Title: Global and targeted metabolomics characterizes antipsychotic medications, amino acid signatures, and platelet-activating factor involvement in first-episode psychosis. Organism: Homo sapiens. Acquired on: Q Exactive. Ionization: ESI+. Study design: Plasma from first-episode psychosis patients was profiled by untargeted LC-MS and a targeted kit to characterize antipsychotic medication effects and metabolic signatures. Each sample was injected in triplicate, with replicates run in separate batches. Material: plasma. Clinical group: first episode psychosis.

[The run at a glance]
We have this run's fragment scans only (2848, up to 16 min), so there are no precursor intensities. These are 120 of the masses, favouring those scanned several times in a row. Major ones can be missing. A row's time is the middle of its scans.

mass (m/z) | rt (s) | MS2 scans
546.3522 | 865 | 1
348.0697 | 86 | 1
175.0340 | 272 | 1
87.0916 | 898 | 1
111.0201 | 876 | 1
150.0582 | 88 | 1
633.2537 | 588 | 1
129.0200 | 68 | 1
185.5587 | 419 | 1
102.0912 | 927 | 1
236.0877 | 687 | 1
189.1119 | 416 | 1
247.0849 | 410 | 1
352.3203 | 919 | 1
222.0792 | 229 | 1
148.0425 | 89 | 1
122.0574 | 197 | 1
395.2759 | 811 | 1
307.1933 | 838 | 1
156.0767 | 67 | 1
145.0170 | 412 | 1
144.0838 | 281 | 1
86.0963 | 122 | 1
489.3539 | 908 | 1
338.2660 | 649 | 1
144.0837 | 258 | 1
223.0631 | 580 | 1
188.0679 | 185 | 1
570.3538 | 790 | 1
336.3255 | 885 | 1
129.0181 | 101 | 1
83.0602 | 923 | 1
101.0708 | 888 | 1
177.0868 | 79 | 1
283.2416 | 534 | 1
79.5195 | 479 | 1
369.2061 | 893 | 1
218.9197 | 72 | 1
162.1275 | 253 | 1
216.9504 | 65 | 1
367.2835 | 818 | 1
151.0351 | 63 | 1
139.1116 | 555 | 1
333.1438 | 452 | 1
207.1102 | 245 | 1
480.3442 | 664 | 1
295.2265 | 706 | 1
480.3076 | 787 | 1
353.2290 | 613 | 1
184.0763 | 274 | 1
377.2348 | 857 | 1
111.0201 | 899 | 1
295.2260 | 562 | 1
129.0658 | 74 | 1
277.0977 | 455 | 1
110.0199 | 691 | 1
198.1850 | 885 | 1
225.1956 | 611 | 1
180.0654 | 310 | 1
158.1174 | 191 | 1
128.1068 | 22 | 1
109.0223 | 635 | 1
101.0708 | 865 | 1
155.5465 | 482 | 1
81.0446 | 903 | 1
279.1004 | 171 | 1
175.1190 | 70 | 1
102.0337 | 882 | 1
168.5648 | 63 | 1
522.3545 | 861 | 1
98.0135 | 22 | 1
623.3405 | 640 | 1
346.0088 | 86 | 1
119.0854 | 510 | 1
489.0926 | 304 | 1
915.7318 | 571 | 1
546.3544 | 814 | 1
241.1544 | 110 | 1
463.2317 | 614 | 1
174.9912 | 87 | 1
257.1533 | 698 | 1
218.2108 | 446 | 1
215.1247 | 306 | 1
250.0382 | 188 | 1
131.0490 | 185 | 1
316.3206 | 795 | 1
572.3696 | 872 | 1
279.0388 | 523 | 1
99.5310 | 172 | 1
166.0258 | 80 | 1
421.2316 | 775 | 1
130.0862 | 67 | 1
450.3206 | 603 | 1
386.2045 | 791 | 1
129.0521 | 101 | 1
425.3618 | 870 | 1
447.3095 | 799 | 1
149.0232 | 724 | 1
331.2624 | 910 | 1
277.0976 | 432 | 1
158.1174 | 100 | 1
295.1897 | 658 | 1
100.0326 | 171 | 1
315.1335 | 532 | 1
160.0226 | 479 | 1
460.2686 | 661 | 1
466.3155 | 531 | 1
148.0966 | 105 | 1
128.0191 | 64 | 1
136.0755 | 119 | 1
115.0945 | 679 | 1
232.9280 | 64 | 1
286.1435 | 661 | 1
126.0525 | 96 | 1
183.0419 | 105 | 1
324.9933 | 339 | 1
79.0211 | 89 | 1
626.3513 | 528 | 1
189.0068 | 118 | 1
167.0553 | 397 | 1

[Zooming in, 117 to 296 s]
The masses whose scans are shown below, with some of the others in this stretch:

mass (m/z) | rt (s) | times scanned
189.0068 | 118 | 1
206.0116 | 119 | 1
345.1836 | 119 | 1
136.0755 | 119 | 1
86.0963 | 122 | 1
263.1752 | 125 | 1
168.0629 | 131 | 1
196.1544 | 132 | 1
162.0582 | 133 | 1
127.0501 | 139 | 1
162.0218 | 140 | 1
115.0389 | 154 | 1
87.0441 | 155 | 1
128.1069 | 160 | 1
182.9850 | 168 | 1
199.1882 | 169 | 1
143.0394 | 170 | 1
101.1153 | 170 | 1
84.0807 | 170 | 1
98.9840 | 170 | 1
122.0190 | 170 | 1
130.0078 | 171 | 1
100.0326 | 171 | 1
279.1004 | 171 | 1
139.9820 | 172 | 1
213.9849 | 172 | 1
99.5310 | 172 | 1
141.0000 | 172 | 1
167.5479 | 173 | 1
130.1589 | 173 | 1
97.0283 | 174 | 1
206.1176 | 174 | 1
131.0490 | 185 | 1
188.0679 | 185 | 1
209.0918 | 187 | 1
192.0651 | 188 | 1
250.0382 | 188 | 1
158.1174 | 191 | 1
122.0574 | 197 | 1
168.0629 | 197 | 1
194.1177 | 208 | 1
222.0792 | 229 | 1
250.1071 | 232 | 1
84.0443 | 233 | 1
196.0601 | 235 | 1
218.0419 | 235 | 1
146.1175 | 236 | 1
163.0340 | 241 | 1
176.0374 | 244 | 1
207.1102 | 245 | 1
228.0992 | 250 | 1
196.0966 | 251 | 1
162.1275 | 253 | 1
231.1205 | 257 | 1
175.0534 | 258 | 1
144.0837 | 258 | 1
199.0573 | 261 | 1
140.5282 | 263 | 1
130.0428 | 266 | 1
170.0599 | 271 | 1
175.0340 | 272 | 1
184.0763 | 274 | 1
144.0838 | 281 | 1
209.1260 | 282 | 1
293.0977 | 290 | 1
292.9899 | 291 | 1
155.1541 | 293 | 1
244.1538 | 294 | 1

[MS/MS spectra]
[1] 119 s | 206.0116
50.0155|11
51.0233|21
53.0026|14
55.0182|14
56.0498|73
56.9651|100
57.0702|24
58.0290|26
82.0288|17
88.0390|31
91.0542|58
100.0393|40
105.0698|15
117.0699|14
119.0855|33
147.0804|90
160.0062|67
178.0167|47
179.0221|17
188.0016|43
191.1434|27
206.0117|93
Neutral losses: H2O to 188.0016, CO to 178.0167, CH2O2 to 160.0062. Small ions: 100.0393 C4H6NO2+, 88.0390 C3H6NO2+, 82.0288 C4H4NO+, 58.0290 C2H4NO+, 56.0498 C3H6N+, 55.0182 C3H3O+, 51.0233 C4H3+.

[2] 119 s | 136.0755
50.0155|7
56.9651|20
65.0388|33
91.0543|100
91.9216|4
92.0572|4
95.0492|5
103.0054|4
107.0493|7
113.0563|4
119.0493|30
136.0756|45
Ion formula C8H10NO+; adduct and structure open. Estimated probability 1.00.
Peak assignments: 136.0756: C8H10NO+ precursor | 119.0493: C8H7O+ | 107.0493: C7H7O+ | 95.0492: C6H7O+ | 91.0543: C7H7+ | 65.0388: C5H5+

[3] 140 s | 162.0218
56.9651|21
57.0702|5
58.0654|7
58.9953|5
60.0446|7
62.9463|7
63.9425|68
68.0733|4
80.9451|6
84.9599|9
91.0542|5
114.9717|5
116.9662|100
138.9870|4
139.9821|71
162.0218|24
Likely inorganic or metal-containing ion. Estimated probability 0.80.

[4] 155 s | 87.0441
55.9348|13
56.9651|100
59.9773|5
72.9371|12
C4H7O2+; most likely C4H6O2 as [M+H]+. No structure assigned. Much of the strong signal is not assigned to this ion.

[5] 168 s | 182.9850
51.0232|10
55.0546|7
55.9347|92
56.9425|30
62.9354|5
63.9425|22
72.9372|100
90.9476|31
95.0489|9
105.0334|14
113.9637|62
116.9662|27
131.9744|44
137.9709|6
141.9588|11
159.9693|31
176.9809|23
Likely inorganic or metal-containing ion. Estimated probability 0.80.

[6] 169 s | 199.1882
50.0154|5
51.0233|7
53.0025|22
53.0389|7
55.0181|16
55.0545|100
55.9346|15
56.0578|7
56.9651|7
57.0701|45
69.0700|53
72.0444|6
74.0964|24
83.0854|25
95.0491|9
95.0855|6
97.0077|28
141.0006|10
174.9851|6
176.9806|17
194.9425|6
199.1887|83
Small ions: 74.0964 C4H12N+.

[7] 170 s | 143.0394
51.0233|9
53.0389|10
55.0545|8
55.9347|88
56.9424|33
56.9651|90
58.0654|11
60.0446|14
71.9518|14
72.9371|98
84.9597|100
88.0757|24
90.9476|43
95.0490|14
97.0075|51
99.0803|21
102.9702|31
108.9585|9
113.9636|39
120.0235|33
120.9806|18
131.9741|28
Small ions: 95.0490 C6H7O+, 55.0545 C4H7+, 53.0389 C4H5+, 51.0233 C4H3+.

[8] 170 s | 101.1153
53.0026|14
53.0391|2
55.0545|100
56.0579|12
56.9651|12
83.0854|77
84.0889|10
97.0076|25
Ion formula C6H14N+; adduct and structure open. Estimated probability 0.96. Likely class: Organonitrogen compounds. The selected precursor is its M+1 isotope peak.

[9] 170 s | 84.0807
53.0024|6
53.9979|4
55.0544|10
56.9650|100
Tentative composition C5H10N+. Much of the strong signal is not assigned to this ion.

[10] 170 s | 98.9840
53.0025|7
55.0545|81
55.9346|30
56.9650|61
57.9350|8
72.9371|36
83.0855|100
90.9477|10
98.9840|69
Likely inorganic or metal-containing ion. This scan alone may not settle the call. Estimated probability 0.78.

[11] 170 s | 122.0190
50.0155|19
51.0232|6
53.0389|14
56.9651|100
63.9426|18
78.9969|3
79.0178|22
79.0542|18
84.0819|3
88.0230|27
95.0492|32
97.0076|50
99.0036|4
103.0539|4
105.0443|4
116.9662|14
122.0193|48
Small ions: 51.0232 C4H3+.

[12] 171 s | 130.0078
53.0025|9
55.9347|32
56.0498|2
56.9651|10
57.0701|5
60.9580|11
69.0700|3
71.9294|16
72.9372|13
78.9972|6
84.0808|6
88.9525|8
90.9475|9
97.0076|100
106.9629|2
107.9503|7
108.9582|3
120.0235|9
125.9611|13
Likely inorganic or metal-containing ion. Estimated probability 0.80.

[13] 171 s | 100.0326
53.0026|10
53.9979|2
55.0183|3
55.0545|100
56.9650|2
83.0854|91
Small ions: 55.0545 C4H7+.

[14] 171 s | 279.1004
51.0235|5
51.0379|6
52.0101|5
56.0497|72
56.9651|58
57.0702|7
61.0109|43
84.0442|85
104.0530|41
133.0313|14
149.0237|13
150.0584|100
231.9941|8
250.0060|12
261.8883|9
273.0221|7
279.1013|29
Likely gamma-Glutamylmethionine, CSCCC(NC(=O)CCC(N)C(=O)O)C(=O)O (C10H18N2O5S, [M+H]+). Estimated probability 0.78.
Possible structures for C10H18N2O5S [M+H]+ (probability): gamma-Glutamylmethionine, CSCCC(NC(=O)CCC(N)C(=O)O)C(=O)O (78%) | not listed (22%)
Peak assignments: 279.1013: C10H19N2O5S+ precursor | 150.0584: C5H12NO2S+ from *NC(CCSC)C(=O)O | 149.0237: C8H5O3+ | 133.0313: C5H9O2S+ from *C(CCSC)C(=O)O | 104.0530: C4H10NS+ | 84.0442: C4H6NO+ | 61.0109: C2H5S+ | 57.0702: C4H9+ | 56.0497: C3H6N+ | 51.0235: C4H3+

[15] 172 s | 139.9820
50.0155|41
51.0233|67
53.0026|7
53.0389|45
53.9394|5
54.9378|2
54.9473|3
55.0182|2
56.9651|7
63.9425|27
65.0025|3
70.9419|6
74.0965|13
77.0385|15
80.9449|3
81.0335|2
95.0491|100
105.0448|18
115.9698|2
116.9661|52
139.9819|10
No annotation.

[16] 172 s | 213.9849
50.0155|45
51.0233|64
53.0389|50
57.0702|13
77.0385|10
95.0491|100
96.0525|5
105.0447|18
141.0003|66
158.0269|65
Unknown.

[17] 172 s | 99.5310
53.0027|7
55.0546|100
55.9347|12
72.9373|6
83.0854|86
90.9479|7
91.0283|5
Unassigned.

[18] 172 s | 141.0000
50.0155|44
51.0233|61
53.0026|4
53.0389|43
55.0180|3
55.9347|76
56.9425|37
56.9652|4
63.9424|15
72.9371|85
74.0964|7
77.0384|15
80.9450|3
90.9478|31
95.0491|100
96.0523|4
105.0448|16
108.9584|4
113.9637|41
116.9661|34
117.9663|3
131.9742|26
Ion formula C6H5O2S+; adduct and structure open. Much of the strong signal is not assigned to this ion.

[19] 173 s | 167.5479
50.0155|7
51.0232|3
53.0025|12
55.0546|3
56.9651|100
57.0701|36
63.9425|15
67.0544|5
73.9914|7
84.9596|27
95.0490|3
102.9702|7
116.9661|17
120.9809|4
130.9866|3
Likely inorganic or metal-containing ion. Estimated probability 0.80.

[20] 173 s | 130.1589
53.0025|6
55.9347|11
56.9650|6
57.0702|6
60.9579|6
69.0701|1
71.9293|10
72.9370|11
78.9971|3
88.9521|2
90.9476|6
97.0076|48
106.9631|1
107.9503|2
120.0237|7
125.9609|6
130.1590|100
Tentative composition C8H20N+. The call may need more than this one scan.

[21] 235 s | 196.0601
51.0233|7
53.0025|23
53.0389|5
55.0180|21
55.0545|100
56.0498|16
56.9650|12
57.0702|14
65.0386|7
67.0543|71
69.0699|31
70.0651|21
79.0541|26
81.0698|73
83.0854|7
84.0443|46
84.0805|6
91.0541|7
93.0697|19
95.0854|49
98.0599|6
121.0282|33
C9H10NO4+; most likely C9H9NO4 as [M+H]+. No structure assigned. Estimated probability 0.99.
Peak assignments: 121.0282: C7H5O2+ | 98.0599: C5H8NO+ | 93.0697: C7H9+ | 91.0541: C7H7+ | 84.0443: C4H6NO+ | 81.0698: C6H9+ | 79.0541: C6H7+ | 67.0543: C5H7+ | 65.0386: C5H5+ | 56.0498: C3H6N+ | 55.0545: C4H7+ | 55.0180: C3H3O+ | 53.0389: C4H5+ | 53.0025: C3HO+ | 51.0233: C4H3+

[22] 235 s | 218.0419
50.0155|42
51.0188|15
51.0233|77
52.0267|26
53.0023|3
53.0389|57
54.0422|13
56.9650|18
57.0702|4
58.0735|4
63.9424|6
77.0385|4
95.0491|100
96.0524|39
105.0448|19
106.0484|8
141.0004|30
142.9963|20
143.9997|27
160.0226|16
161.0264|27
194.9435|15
Appears at about the same time as scan 21, and the two masses fit one molecule, C9H9NO4, as [M+H]+ there and [M+Na]+ here. That would make the ion C9H9NNaO4+.
Peak assignments: 95.0491: C6H7O+ | 53.0389: C4H5+ | 51.0233: C4H3+ | 50.0155: C4H2+•

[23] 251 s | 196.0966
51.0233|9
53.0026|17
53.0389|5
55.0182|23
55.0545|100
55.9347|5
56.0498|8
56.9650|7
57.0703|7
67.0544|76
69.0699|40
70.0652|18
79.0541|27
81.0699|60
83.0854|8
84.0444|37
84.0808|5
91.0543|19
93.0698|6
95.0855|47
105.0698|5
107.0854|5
C10H14NO3+; most likely C10H13NO3 as [M+H]+. No structure assigned. Estimated probability 0.95.
Possible structures for C10H13NO3 [M+H]+ (probability): Tyrosine methyl ester, COC(=O)C(N)Cc1ccc(O)cc1 (12%) | not listed (88%)
Peak assignments: 107.0854: C8H11+ | 105.0698: C8H9+ | 95.0855: C7H11+ | 93.0698: C7H9+ | 91.0543: C7H7+ | 84.0808: C5H10N+ | 84.0444: C4H6NO+ | 83.0854: C6H11+ | 81.0699: C6H9+ | 79.0541: C6H7+ | 70.0652: C4H8N+ | 69.0699: C5H9+ | 67.0544: C5H7+ | 57.0703: C4H9+ | 56.0498: C3H6N+ | 55.0545: C4H7+ | 55.0182: C3H3O+ | 53.0389: C4H5+ | 53.0026: C3HO+ | 51.0233: C4H3+

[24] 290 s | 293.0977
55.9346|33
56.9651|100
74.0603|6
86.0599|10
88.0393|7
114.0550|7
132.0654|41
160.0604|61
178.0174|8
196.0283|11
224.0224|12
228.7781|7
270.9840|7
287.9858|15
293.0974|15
Ion formula C10H17N2O8+; adduct and structure open. Much of the strong signal is not assigned to this ion.

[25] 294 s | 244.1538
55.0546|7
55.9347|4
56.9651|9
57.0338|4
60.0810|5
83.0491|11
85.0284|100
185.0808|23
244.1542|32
Ion formula C12H22NO4+; adduct and structure open. Estimated probability 1.00. Likely class: Fatty Acyls.
Peak assignments: 244.1542: C12H22NO4+ precursor | 185.0808: C9H13O4+ | 85.0284: C4H5O2+ | 83.0491: C5H7O+ | 60.0810: C3H10N+ | 55.0546: C4H7+

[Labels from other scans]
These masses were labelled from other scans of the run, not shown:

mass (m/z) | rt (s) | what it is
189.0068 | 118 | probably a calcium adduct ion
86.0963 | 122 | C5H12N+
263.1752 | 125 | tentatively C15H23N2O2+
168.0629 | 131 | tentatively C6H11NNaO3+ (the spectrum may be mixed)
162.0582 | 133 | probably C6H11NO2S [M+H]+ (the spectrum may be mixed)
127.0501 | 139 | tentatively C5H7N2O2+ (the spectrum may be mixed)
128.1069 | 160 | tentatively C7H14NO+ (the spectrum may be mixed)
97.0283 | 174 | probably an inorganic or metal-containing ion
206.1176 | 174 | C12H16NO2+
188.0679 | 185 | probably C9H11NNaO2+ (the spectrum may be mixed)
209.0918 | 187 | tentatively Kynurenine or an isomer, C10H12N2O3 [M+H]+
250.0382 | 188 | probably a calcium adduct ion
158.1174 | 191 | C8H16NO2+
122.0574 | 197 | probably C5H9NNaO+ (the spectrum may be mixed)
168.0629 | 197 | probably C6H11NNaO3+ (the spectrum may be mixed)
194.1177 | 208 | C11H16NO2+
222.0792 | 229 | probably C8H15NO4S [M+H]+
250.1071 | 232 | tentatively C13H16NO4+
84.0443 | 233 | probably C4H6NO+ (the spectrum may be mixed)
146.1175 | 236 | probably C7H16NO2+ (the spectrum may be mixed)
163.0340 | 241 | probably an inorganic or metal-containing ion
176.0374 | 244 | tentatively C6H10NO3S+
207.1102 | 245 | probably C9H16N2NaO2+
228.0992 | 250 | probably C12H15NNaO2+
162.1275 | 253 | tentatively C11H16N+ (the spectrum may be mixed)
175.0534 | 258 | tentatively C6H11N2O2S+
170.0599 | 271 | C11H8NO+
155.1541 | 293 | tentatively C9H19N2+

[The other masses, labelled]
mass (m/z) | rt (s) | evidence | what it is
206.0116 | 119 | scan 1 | unknown
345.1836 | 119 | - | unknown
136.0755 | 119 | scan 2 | C8H10NO+
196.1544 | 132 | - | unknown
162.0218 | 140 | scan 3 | probably an inorganic or metal-containing ion
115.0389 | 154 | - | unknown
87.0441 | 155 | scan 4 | probably C4H6O2 [M+H]+ (the spectrum may be mixed)
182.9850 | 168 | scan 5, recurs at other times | probably an inorganic or metal-containing ion (perhaps background, or a peak's tail)
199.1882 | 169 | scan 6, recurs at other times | unknown (perhaps background, or a peak's tail)
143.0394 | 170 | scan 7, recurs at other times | unknown (perhaps background, or a peak's tail)
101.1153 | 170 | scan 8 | perhaps an isotope peak of C6H14N+
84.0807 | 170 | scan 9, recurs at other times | tentatively C5H10N+ (the spectrum may be mixed) (perhaps background, or a peak's tail)
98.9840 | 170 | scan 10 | probably an inorganic or metal-containing ion
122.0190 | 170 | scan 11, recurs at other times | unknown (perhaps background, or a peak's tail)
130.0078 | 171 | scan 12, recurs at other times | probably an inorganic or metal-containing ion (perhaps background, or a peak's tail)
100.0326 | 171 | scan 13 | unknown
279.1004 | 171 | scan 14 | likely gamma-Glutamylmethionine, C10H18N2O5S [M+H]+
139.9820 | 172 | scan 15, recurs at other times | unknown (perhaps background, or a peak's tail)
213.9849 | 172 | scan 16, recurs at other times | unknown (perhaps background, or a peak's tail)
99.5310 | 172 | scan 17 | unknown
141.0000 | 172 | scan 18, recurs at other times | probably C6H5O2S+ (the spectrum may be mixed) (perhaps background, or a peak's tail)
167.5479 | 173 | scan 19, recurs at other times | probably an inorganic or metal-containing ion (perhaps background, or a peak's tail)
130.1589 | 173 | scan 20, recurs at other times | tentatively C8H20N+ (perhaps background, or a peak's tail)
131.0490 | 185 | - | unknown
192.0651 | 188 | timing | probably [M+H-NH3]+ of the molecule that gives 209.0918 (tentatively Kynurenine or an isomer)
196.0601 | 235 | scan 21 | probably C9H9NO4 [M+H]+
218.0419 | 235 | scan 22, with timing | probably [M+Na]+ of the molecule that gives 196.0601 (C9H9NO4)
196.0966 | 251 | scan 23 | probably C10H13NO3 [M+H]+
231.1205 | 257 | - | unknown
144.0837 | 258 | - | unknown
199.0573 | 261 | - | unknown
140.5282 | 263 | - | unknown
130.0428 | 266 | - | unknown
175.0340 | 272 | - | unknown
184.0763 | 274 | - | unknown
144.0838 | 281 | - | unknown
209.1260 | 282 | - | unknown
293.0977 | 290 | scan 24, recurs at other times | probably C10H17N2O8+ (the spectrum may be mixed) (perhaps background, or a peak's tail)
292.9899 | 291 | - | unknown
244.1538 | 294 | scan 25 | C12H22NO4+

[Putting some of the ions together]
- At 187 s, 2 masses probably come from one molecule, tentatively Kynurenine or an isomer (C10H12N2O3): 209.0918 [M+H]+ and 192.0651 [M+H-NH3]+.
- At 235 s, 2 masses probably come from one molecule, C9H9NO4: 196.0601 [M+H]+ and 218.0419 [M+Na]+.